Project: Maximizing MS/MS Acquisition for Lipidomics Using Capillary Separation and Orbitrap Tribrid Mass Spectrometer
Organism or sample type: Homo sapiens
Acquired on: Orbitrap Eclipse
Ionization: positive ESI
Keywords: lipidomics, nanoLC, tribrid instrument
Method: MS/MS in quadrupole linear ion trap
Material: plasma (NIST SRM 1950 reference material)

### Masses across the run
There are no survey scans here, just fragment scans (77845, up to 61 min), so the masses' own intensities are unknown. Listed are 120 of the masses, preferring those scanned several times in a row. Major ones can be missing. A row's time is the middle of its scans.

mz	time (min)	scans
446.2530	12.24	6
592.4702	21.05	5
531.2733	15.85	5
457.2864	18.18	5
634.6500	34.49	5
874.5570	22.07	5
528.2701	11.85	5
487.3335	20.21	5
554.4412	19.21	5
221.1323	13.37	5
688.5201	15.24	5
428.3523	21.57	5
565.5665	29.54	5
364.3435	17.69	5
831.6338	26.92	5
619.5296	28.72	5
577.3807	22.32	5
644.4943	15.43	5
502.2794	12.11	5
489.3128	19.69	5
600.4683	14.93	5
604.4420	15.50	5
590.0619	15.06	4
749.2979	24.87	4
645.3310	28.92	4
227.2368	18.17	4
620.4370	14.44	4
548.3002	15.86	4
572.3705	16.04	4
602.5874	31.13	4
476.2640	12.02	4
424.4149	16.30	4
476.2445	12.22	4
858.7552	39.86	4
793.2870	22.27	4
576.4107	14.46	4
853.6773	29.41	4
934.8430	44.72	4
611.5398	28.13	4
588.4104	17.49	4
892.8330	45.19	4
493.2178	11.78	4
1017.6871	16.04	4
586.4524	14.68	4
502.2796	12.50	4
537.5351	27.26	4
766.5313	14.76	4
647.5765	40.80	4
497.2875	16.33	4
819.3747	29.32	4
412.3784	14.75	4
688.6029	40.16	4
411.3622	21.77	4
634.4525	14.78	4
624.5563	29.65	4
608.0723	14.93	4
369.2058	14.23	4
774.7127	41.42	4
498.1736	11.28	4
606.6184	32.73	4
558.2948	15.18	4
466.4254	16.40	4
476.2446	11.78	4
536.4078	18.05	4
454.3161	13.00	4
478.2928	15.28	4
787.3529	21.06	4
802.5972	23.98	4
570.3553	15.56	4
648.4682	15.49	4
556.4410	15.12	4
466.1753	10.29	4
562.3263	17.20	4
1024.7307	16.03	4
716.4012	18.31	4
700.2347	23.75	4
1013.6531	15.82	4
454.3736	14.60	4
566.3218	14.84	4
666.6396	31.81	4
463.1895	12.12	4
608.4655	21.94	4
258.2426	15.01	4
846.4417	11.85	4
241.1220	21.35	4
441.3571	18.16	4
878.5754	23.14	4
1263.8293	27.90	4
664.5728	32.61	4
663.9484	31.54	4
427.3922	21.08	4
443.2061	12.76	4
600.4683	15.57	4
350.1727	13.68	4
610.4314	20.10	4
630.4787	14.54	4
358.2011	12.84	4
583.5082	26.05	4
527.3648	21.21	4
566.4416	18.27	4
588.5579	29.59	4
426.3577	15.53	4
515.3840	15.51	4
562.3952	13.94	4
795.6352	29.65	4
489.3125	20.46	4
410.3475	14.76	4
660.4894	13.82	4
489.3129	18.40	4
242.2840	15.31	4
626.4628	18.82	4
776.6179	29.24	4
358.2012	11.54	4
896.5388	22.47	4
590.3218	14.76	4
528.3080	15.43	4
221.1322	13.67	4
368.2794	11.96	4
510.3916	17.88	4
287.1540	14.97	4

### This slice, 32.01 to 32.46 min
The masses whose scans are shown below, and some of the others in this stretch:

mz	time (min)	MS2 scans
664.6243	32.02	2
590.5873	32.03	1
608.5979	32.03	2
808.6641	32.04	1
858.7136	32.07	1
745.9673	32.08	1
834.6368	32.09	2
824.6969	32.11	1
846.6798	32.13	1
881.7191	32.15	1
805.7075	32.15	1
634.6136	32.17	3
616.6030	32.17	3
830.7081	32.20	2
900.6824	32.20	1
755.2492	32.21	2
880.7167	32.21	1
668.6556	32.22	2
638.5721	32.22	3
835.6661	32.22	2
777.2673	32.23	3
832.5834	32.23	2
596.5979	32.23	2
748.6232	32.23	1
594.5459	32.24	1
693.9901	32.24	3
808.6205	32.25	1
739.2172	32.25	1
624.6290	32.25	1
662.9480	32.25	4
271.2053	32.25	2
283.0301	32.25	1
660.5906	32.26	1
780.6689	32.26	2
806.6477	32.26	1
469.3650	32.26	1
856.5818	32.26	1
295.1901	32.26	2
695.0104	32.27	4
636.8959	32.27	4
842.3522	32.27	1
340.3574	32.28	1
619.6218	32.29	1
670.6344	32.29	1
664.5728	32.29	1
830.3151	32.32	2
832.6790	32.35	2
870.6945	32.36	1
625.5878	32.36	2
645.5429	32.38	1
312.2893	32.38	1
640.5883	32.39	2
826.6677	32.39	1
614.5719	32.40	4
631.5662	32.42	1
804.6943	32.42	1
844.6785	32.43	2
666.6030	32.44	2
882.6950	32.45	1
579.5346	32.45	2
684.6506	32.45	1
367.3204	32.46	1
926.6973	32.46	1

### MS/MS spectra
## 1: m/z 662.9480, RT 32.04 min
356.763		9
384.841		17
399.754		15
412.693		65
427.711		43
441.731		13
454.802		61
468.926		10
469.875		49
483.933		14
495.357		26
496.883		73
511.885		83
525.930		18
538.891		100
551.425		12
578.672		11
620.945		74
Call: Reads as inorganic or metal-containing ion.

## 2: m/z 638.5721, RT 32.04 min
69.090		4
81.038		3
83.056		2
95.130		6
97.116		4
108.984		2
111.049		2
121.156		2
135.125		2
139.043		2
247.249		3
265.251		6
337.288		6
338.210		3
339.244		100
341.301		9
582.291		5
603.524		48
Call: Ion formula probably C39H76NO5+. Much of the strong signal is not assigned to this ion.

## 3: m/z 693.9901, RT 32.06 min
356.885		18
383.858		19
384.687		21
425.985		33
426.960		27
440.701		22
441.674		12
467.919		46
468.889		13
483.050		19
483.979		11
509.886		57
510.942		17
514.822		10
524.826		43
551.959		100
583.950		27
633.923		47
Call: Reads as inorganic or metal-containing ion.

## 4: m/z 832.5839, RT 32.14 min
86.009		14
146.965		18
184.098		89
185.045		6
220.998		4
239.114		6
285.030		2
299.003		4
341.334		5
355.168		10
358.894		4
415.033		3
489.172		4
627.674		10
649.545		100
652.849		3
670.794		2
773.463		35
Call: Likely formula C46H84NO8P ([M+Na]+, ion C46H84NNaO8P+). Likely class: Glycerophospholipids. This scan alone may not settle the call.

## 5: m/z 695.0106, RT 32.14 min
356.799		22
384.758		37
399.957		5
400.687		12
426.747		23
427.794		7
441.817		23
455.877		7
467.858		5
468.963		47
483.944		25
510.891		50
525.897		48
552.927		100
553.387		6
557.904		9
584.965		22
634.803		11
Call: Reads as inorganic or metal-containing ion.

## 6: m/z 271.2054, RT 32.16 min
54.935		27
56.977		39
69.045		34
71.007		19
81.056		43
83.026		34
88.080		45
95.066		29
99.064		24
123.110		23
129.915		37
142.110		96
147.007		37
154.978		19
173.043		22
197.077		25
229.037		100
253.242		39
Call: No annotation.

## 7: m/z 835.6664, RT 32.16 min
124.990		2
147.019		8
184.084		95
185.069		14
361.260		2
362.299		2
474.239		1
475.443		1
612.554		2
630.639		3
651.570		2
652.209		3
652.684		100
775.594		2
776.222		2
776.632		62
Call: Likely formula C47H93N2O6P ([M+Na]+, ion C47H93N2NaO6P+). Likely class: Sphingolipids. This scan alone may not settle the call.

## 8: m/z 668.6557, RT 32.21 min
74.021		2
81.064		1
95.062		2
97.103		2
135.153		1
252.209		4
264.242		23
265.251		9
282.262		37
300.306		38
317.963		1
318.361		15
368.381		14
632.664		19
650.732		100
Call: Ion formula probably C42H86NO4+. This scan alone may not settle the call. Much of the strong signal is not assigned to this ion.

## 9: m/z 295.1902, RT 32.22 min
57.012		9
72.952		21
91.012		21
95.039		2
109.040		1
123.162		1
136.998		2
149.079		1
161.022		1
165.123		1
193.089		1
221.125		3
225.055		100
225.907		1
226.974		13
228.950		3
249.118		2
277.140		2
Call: Reads as siloxane background ion. This scan alone may not settle the call.

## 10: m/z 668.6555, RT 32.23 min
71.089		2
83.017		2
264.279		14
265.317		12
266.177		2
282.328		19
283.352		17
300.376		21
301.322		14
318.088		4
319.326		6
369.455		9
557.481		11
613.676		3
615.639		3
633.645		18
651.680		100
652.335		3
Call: Ion formula probably C42H86NO4+. Much of the strong signal is not assigned to this ion.

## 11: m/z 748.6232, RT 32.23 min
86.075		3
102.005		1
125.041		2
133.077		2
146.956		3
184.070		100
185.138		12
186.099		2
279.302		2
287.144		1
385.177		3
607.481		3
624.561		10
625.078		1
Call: Ion formula probably C42H87NO7P+.

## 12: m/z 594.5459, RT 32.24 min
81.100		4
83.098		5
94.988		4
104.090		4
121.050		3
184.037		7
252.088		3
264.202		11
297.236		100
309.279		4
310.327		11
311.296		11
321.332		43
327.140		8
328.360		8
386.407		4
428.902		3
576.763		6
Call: Ion formula probably C37H72NO4+. Much of the strong signal is not assigned to this ion.

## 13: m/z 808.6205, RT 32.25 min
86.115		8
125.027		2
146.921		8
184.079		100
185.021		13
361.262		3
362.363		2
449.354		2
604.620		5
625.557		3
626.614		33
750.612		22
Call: Ion formula probably C47H87NO7P+. This scan alone may not settle the call. Much of the strong signal is not assigned to this ion.

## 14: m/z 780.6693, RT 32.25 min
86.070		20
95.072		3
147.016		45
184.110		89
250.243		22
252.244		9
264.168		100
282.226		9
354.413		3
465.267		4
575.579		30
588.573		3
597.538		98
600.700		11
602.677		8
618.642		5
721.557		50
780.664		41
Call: Ion formula probably C47H90NO7+. This scan alone may not settle the call.

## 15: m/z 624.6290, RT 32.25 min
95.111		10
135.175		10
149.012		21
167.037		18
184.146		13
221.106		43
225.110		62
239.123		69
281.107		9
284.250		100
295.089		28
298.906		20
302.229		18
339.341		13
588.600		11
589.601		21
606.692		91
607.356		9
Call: Ion formula probably C40H82NO3+.

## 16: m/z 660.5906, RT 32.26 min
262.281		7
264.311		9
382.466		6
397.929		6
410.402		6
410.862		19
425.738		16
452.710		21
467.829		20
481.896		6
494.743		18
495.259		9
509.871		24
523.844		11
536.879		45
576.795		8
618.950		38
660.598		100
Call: Reads as inorganic or metal-containing ion.

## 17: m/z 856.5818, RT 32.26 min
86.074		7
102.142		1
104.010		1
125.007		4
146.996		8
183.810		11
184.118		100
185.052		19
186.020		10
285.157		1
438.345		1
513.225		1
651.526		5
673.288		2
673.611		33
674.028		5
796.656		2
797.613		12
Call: Ion formula probably C50H83NO8P+. This scan alone may not settle the call. Much of the strong signal is not assigned to this ion.

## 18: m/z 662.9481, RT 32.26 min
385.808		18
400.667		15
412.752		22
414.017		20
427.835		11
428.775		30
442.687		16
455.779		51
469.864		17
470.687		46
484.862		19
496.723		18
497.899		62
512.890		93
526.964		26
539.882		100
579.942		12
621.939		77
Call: Reads as inorganic or metal-containing ion.

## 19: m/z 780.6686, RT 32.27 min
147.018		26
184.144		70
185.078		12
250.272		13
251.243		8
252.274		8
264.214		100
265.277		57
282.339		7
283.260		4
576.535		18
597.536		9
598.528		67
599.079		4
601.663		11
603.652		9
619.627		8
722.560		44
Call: Ion formula probably C47H90NO7+. This scan alone may not settle the call. Much of the strong signal is not assigned to this ion.

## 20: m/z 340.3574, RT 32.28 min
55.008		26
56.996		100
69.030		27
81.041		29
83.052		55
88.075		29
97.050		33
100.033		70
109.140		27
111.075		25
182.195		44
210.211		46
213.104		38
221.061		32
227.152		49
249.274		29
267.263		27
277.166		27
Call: No confident match or formula.

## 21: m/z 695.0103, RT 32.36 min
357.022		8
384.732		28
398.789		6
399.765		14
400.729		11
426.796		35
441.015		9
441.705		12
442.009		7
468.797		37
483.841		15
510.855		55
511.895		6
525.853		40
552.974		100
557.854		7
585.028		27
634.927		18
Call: Reads as inorganic or metal-containing ion.

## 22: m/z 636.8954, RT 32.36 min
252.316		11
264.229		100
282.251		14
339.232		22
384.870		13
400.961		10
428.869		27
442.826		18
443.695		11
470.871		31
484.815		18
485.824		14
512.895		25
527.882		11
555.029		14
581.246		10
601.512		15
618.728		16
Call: Reads as inorganic or metal-containing ion.

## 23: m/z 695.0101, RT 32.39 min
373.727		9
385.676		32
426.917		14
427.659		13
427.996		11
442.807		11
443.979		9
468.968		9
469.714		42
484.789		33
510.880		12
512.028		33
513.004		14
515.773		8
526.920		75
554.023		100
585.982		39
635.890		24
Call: Reads as inorganic or metal-containing ion.

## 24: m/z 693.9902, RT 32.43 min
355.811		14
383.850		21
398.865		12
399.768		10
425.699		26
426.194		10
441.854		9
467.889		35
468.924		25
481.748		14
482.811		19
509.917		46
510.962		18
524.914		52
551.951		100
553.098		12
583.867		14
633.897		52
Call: Reads as inorganic or metal-containing ion.

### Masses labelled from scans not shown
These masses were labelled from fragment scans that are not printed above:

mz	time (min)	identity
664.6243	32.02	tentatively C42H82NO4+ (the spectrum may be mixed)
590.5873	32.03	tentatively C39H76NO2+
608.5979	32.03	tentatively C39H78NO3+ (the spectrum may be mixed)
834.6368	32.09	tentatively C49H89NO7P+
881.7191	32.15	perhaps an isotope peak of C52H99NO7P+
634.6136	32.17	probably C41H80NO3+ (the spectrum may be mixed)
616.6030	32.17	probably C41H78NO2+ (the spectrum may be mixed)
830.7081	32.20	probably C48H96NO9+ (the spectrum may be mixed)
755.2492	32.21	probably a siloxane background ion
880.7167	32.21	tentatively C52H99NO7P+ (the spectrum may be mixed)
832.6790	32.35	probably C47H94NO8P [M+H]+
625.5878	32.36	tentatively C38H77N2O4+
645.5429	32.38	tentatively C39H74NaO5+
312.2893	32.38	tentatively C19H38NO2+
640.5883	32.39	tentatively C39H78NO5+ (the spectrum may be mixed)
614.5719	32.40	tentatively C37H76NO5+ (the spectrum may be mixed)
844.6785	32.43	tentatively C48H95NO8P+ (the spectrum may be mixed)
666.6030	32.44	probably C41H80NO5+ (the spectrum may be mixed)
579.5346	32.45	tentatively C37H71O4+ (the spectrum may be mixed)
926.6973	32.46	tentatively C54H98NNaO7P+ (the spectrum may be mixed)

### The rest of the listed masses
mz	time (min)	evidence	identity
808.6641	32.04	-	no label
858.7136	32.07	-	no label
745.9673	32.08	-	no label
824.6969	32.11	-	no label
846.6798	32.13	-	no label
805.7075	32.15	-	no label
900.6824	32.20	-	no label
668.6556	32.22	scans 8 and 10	tentatively C42H86NO4+ (the spectrum may be mixed)
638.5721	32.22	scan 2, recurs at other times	tentatively C39H76NO5+ (the spectrum may be mixed) (perhaps background, or a peak's tail)
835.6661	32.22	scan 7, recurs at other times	probably C47H93N2O6P [M+Na]+ (perhaps background, or a peak's tail)
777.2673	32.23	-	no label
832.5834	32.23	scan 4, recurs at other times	probably C46H84NO8P [M+Na]+ (perhaps background, or a peak's tail)
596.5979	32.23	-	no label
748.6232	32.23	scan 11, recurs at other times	tentatively C42H87NO7P+ (perhaps background, or a peak's tail)
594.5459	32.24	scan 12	tentatively C37H72NO4+ (the spectrum may be mixed)
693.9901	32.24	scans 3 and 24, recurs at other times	probably an inorganic or metal-containing ion (perhaps background, or a peak's tail)
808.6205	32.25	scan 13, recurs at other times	tentatively C47H87NO7P+ (the spectrum may be mixed) (perhaps background, or a peak's tail)
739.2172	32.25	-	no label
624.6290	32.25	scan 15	tentatively C40H82NO3+
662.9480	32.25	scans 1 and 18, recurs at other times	probably an inorganic or metal-containing ion (perhaps background, or a peak's tail)
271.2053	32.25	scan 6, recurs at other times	no label (perhaps background, or a peak's tail)
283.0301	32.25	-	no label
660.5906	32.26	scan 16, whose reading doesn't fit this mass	no label
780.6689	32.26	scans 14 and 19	tentatively C47H90NO7+
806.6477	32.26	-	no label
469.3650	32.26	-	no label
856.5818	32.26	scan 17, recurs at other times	tentatively C50H83NO8P+ (the spectrum may be mixed) (perhaps background, or a peak's tail)
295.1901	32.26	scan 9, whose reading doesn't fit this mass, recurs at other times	no label (perhaps background, or a peak's tail)
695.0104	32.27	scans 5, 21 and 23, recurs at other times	probably an inorganic or metal-containing ion (perhaps background, or a peak's tail)
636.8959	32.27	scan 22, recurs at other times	probably an inorganic or metal-containing ion (perhaps background, or a peak's tail)
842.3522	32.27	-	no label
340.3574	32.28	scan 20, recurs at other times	no label (perhaps background, or a peak's tail)
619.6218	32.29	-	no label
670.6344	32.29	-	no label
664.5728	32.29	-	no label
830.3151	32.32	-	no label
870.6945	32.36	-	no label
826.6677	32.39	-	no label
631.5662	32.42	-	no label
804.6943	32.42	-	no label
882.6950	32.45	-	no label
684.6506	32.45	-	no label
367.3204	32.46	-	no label